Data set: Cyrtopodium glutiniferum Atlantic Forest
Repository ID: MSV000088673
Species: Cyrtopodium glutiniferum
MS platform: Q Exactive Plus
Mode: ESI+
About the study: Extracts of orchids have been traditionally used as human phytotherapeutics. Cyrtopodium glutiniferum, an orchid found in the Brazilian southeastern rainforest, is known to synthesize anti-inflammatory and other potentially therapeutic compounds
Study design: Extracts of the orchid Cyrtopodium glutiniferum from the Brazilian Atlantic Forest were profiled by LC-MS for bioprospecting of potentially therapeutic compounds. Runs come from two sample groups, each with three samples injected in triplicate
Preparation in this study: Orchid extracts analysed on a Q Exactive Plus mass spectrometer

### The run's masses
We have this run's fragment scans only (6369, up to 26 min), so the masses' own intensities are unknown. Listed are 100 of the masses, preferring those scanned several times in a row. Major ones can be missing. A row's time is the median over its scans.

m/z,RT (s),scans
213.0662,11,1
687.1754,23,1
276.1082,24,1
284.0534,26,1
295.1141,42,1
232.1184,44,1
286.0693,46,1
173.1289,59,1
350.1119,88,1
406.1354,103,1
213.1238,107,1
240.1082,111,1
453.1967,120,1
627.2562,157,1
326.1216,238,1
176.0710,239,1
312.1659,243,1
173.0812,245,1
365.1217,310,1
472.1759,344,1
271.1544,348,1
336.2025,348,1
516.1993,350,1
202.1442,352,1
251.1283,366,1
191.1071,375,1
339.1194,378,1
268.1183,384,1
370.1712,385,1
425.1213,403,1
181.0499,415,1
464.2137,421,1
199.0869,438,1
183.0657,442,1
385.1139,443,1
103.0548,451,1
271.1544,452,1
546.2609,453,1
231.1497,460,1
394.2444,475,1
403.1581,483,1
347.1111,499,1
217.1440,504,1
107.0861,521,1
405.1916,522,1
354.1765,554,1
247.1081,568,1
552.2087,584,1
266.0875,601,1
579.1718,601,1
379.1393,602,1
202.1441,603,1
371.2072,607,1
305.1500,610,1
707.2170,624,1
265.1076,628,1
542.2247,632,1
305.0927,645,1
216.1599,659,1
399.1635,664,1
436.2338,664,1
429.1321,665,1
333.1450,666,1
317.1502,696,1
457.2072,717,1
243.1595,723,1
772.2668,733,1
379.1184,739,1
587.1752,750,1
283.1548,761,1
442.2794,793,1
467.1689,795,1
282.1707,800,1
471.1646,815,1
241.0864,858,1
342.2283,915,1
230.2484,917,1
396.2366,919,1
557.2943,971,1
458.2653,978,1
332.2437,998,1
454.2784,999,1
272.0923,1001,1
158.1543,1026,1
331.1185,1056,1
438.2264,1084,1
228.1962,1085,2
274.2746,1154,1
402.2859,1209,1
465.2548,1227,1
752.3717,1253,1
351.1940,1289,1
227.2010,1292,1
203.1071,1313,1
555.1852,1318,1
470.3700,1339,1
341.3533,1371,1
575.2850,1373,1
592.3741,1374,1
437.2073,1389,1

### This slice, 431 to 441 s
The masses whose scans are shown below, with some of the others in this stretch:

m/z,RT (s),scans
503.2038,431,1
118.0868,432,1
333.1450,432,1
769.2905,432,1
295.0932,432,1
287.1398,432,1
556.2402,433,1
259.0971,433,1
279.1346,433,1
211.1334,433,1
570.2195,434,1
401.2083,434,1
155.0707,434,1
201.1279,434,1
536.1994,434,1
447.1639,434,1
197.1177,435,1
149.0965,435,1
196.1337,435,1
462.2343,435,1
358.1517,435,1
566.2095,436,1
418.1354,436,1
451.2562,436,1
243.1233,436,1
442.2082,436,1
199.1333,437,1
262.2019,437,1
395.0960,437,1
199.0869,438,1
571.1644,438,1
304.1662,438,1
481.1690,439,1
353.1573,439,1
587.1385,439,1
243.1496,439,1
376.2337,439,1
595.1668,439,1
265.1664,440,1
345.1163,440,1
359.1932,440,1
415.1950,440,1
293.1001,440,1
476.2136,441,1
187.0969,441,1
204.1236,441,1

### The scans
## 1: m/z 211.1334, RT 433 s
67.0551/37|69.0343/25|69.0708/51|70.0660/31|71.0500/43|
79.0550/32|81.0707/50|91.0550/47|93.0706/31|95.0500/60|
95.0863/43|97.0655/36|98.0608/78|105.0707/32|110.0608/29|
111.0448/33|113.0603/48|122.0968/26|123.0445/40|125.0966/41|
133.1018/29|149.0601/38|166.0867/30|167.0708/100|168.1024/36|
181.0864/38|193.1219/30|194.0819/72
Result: By mass alone: 133.1018 C10H13+, 125.0966 C8H13O+, 123.0445 C7H7O2+, 113.0603 C6H9O2+, 111.0448 C6H7O2+, 105.0707 C8H9+, 97.0655 C6H9O+, 95.0863 C7H11+, 95.0500 C6H7O+, 93.0706 C7H9+, 91.0550 C7H7+, 81.0707 C6H9+, 79.0550 C6H7+, 69.0343 C4H5O+.

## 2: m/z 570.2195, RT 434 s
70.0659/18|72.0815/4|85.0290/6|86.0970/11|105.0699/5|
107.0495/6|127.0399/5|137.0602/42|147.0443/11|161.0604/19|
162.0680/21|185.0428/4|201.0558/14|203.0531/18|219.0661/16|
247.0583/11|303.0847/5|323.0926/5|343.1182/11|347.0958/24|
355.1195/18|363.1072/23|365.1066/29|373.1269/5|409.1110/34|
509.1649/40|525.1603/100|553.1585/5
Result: Composition C26H36NO13+; not identified further. This scan alone may not settle the call.

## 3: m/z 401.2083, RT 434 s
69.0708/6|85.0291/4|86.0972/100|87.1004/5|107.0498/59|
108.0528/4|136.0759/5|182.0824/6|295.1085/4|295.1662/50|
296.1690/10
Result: Likely formula C22H28N2O5 ([M+H]+, ion C22H29N2O5+). Confidence 0.94.
Annotated peaks: m/z 69.0708 C5H9+; m/z 85.0291 C4H5O2+; m/z 86.0972 C5H12N+; m/z 107.0498 C7H7O+; m/z 136.0759 C8H10NO+; m/z 182.0824 C9H12NO3+; m/z 295.1662 C15H23N2O4+

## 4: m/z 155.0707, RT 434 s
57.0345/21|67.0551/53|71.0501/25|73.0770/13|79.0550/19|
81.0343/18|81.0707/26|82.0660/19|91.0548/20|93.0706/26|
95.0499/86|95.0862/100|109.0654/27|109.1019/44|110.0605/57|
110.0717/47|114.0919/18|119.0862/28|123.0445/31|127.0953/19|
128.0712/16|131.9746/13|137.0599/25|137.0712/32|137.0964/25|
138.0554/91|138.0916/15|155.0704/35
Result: Ion formula probably C8H11O3+. Confidence 0.77.
Annotated peaks: m/z 57.0345 C3H5O+; m/z 67.0551 C5H7+; m/z 71.0501 C4H7O+; m/z 79.0550 C6H7+; m/z 81.0343 C5H5O+; m/z 81.0707 C6H9+; m/z 91.0548 C7H7+; m/z 93.0706 C7H9+; m/z 95.0499 C6H7O+; m/z 109.0654 C7H9O+; m/z 123.0445 C7H7O2+; m/z 137.0599 C8H9O2+; m/z 155.0704 C8H11O3+ (precursor)

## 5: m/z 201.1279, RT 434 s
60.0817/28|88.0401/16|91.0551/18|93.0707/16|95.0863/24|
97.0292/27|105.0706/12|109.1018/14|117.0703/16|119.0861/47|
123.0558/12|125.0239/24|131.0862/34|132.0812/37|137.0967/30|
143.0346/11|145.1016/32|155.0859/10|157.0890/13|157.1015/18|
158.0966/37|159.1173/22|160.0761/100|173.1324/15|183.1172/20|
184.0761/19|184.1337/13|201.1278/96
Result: Mass differences fit H2O to 183.1172, CO to 173.1324, C2H2O to 159.1173, C2H6O to 155.0859. By mass alone: 159.1173 C12H15+, 155.0859 C12H11+, 145.1016 C11H13+, 132.0812 C9H10N+, 131.0862 C10H11+, 119.0861 C9H11+, 117.0703 C9H9+, 109.1018 C8H13+, 105.0706 C8H9+, 95.0863 C7H11+, 93.0707 C7H9+, 91.0551 C7H7+.

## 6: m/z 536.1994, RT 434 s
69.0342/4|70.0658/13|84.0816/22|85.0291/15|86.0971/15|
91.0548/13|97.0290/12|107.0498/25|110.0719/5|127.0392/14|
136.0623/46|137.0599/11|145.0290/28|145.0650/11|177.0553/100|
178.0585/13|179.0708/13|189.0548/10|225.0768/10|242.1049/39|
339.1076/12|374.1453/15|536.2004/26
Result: Ranked ion formulas (unconfirmed): C23H30N5O10+, score 0.08. By mass alone: 136.0623 C5H6N5+, 127.0392 C6H7O3+, 110.0719 C5H8N3+, 107.0498 C7H7O+, 97.0290 C5H5O2+, 91.0548 C7H7+, 86.0971 C5H12N+, 85.0291 C4H5O2+, 84.0816 C5H10N+, 70.0658 C4H8N+.

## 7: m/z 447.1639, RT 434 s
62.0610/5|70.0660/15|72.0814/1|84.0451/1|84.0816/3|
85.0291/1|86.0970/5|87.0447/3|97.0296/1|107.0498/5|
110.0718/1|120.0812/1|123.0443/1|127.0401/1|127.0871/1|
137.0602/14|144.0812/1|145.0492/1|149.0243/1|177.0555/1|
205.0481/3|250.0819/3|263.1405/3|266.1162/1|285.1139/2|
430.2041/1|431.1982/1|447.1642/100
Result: By mass alone: 144.0812 C10H10N+, 127.0871 C6H11N2O+, 123.0443 C7H7O2+, 120.0812 C8H10N+, 110.0718 C5H8N3+, 107.0498 C7H7O+, 87.0447 C4H7O2+, 86.0970 C5H12N+, 85.0291 C4H5O2+, 84.0816 C5H10N+, 84.0451 C4H6NO+, 72.0814 C4H10N+.

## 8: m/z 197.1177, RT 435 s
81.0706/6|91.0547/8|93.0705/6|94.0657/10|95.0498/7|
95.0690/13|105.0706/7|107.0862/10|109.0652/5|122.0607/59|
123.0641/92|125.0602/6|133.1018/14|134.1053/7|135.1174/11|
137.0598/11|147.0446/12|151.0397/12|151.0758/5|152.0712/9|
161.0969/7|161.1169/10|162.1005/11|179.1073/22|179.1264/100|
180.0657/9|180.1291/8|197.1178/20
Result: Ion formula probably C11H17O3+. Much of the strong signal is not assigned to this ion.

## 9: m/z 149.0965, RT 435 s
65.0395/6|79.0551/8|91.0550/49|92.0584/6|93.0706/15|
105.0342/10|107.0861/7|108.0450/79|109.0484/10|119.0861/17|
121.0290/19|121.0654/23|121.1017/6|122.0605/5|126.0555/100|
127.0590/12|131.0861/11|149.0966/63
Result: Composition C10H13O+; not identified further.

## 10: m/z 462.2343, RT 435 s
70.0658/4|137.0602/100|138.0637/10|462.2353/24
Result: Best formula C21H32O10 as [M+NH4]+; not identified further.
Annotated peaks: m/z 137.0602 C8H9O2+; m/z 462.2353 C21H36NO10+ (precursor)

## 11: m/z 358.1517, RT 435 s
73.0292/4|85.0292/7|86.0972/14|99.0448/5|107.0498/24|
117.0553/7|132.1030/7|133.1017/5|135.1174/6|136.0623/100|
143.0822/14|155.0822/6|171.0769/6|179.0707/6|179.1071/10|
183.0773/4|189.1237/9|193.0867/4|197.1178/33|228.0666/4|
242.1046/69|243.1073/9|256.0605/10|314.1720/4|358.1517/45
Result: [M+H]+ of C17H19N5O4; a weak lead is OCC1OC(n2cnc3c(NCc4ccc(O)cc4)ncnc32)CC1O or something close to it. Confidence 0.51.
Structure candidates for C17H19N5O4 [M+H]+, most likely first: OCC1OC(n2cnc3c(NCc4ccc(O)cc4)ncnc32)CC1O (12%); other (88%)
Annotated peaks: m/z 73.0292 C3H5O2+; m/z 85.0292 C4H5O2+; m/z 86.0972 C5H12N+; m/z 99.0448 C5H7O2+; m/z 107.0498 C7H7O+; m/z 117.0553 C5H9O3+; m/z 132.1030 C6H14NO2+; m/z 133.1017 C10H13+; m/z 135.1174 C10H15+; m/z 136.0623 C5H6N5+; m/z 143.0822 C6H11N2O2+; m/z 155.0822 C7H11N2O2+; m/z 171.0769 C7H11N2O3+; m/z 179.0707 C10H11O3+; m/z 179.1071 C11H15O2+; m/z 183.0773 C8H11N2O3+; m/z 193.0867 C11H13O3+; m/z 197.1178 C11H17O3+; m/z 228.0666 C13H10NO3+; m/z 242.1046 C12H12N5O+; m/z 256.0605 C12H8N4O3+•; m/z 358.1517 C17H20N5O4+ (precursor)

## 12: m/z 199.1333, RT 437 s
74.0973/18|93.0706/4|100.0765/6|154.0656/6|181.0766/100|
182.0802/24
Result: Ion formula probably C11H19O3+. This scan alone may not settle the call. Much of the strong signal is not assigned to this ion.

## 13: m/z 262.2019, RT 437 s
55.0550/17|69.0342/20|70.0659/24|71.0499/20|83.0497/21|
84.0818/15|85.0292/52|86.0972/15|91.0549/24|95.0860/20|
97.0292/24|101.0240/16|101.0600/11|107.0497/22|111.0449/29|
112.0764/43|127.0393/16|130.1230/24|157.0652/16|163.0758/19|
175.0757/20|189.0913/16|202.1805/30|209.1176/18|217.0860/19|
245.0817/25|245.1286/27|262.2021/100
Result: Mass differences fit C2H4O2 to 202.1805. By mass alone: 130.1230 C7H16NO+, 101.0600 C5H9O2+, 86.0972 C5H12N+, 71.0499 C4H7O+, 70.0659 C4H8N+.

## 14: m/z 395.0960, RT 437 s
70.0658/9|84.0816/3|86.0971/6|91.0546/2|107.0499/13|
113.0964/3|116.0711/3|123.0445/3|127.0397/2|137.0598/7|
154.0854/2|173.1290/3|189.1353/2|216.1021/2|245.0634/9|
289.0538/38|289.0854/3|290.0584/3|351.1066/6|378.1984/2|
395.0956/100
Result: Mass differences fit CO2 to 351.1066. By mass alone: 173.1290 C8H17N2O2+, 127.0397 C6H7O3+, 123.0445 C7H7O2+, 116.0711 C5H10NO2+, 113.0964 C7H13O+, 107.0499 C7H7O+, 86.0971 C5H12N+, 84.0816 C5H10N+, 70.0658 C4H8N+.

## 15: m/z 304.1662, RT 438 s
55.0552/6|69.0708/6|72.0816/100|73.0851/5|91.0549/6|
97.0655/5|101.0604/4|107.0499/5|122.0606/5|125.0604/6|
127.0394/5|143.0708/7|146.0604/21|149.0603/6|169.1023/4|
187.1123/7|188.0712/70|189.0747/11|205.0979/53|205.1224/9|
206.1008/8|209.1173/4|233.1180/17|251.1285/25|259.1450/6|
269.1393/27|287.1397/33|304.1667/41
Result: [M+H]+ of C16H21N3O3; probably Val-trp, CC(C)C(N)C(=O)NC(Cc1c[nH]c2ccccc12)C(=O)O or a near isomer. Confidence 0.79.
Annotated peaks: m/z 55.0552 C4H7+; m/z 69.0708 C5H9+; m/z 72.0816 C4H10N+; m/z 91.0549 C7H7+; m/z 97.0655 C6H9O+; m/z 101.0604 C5H9O2+; m/z 107.0499 C7H7O+; m/z 122.0606 C7H8NO+; m/z 125.0604 C7H9O2+; m/z 127.0394 C6H7O3+; m/z 143.0708 C7H11O3+; m/z 146.0604 C9H8NO+; m/z 149.0603 C9H9O2+; m/z 169.1023 C13H13+; m/z 187.1123 C13H15O+; m/z 188.0712 C11H10NO2+; m/z 205.0979 C11H13N2O2+; m/z 233.1180 C14H17O3+; m/z 251.1285 C12H17N3O3+•; m/z 259.1450 C15H19N2O2+; m/z 287.1397 C16H19N2O3+; m/z 304.1667 C16H22N3O3+ (precursor)

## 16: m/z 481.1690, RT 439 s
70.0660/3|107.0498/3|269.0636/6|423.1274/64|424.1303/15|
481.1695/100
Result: Ion formula probably C21H30NaO11+. Confidence 0.82.
Annotated peaks: m/z 107.0498 C7H7O+; m/z 269.0636 C10H14NaO7+; m/z 423.1274 C18H24NaO10+; m/z 481.1695 C21H30NaO11+ (precursor)

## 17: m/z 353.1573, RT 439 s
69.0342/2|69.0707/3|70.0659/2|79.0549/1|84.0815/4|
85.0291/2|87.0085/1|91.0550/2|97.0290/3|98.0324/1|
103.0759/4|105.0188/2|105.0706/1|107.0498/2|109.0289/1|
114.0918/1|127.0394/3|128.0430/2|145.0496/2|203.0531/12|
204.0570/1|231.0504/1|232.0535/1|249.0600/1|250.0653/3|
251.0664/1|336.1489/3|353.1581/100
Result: By mass alone: 127.0394 C6H7O3+, 114.0918 C6H12NO+, 109.0289 C6H5O2+, 107.0498 C7H7O+, 105.0706 C8H9+, 105.0188 C3H5O4+, 103.0759 C5H11O2+, 97.0290 C5H5O2+, 91.0550 C7H7+, 87.0085 C3H3O3+, 85.0291 C4H5O2+, 84.0815 C5H10N+, 79.0549 C6H7+, 70.0659 C4H8N+, 69.0342 C4H5O+.

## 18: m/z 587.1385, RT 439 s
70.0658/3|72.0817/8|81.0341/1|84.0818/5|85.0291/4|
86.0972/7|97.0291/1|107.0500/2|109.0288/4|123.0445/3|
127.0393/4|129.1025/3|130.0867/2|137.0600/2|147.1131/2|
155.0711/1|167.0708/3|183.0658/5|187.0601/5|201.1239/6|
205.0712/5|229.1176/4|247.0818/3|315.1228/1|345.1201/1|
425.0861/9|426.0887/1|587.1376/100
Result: Mass differences fit C6H10O5 to 425.0861. By mass alone: 155.0711 C8H11O3+, 130.0867 C6H12NO2+, 129.1025 C6H13N2O+, 127.0393 C6H7O3+, 123.0445 C7H7O2+, 109.0288 C6H5O2+, 107.0500 C7H7O+, 97.0291 C5H5O2+, 86.0972 C5H12N+, 85.0291 C4H5O2+, 81.0341 C5H5O+, 70.0658 C4H8N+.

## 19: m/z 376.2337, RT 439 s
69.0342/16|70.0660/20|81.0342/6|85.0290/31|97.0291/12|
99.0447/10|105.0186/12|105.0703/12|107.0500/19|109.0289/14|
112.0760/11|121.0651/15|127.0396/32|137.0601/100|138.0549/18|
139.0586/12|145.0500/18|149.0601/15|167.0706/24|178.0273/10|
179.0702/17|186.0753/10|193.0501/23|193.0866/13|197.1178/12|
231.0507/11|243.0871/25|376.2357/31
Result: Ion formula probably C18H34NO7+. Confidence 0.75.
Annotated peaks: m/z 69.0342 C4H5O+; m/z 70.0660 C4H8N+; m/z 81.0342 C5H5O+; m/z 85.0290 C4H5O2+; m/z 97.0291 C5H5O2+; m/z 99.0447 C5H7O2+; m/z 105.0186 C3H5O4+; m/z 105.0703 C8H9+; m/z 107.0500 C7H7O+; m/z 109.0289 C6H5O2+; m/z 112.0760 C6H10NO+; m/z 121.0651 C8H9O+; m/z 127.0396 C6H7O3+; m/z 137.0601 C8H9O2+; m/z 138.0549 C7H8NO2+; m/z 145.0500 C6H9O4+; m/z 149.0601 C9H9O2+; m/z 167.0706 C9H11O3+; m/z 178.0273 C9H6O4+•; m/z 193.0501 C10H9O4+; m/z 193.0866 C11H13O3+; m/z 197.1178 C11H17O3+; m/z 376.2357 C18H34NO7+ (precursor)

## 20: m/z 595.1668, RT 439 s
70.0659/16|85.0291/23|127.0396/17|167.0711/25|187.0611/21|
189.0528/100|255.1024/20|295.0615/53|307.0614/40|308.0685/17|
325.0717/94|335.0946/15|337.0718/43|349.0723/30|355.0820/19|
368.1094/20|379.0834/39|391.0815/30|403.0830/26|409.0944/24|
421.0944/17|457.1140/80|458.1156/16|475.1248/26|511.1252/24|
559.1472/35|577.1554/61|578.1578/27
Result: Mass differences fit 2 H2O to 559.1472. By mass alone: 167.0711 C9H11O3+, 127.0396 C6H7O3+, 85.0291 C4H5O2+, 70.0659 C4H8N+.

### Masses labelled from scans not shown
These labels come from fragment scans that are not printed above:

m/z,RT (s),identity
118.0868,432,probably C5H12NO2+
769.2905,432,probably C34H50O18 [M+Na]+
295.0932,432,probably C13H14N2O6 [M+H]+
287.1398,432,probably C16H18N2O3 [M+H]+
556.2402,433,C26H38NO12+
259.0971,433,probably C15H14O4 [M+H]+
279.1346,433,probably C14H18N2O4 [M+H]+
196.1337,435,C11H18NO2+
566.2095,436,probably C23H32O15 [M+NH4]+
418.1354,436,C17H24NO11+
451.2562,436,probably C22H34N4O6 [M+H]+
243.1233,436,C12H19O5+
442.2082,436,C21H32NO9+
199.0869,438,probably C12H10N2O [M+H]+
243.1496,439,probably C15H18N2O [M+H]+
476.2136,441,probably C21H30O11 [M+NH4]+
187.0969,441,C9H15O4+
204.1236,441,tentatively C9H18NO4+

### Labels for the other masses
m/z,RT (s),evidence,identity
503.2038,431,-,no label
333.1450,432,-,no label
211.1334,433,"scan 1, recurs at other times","no label (perhaps background, or a peak's tail)"
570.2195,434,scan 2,probably C26H36NO13+
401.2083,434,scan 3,probably C22H28N2O5 [M+H]+
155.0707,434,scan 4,tentatively C8H11O3+
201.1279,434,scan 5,no label
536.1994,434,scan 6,no label
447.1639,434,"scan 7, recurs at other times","no label (perhaps background, or a peak's tail)"
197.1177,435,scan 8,tentatively C11H17O3+ (the spectrum may be mixed)
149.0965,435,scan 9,probably C10H13O+
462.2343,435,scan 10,probably C21H32O10 [M+NH4]+
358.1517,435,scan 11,"tentatively OCC1OC(n2cnc3c(NCc4ccc(O)cc4)ncnc32)CC1O or an isomer, C17H19N5O4 [M+H]+"
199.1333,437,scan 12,tentatively C11H19O3+ (the spectrum may be mixed)
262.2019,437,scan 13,no label
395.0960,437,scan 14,no label
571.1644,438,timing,probably [M+Na]+ of the molecule that gives 566.2095 (C23H32O15)
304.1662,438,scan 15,"likely Val-trp or an isomer, C16H21N3O3 [M+H]+"
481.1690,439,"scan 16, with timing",probably [M+Na]+ of the molecule that gives 476.2136 (C21H30O11)
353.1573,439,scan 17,no label
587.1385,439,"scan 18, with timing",probably [M+K]+ of the molecule that gives 566.2095 (C23H32O15)
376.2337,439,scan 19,tentatively C18H34NO7+
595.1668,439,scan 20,no label
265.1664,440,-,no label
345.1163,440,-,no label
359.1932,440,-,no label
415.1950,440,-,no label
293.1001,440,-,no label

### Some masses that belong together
- At 436 s, 3 masses probably come from one molecule, C23H32O15: 566.2095 [M+NH4]+, 571.1644 [M+Na]+ and 587.1385 [M+K]+.
- At 441 s, 2 masses probably come from one molecule, C21H30O11: 476.2136 [M+NH4]+ and 481.1690 [M+Na]+.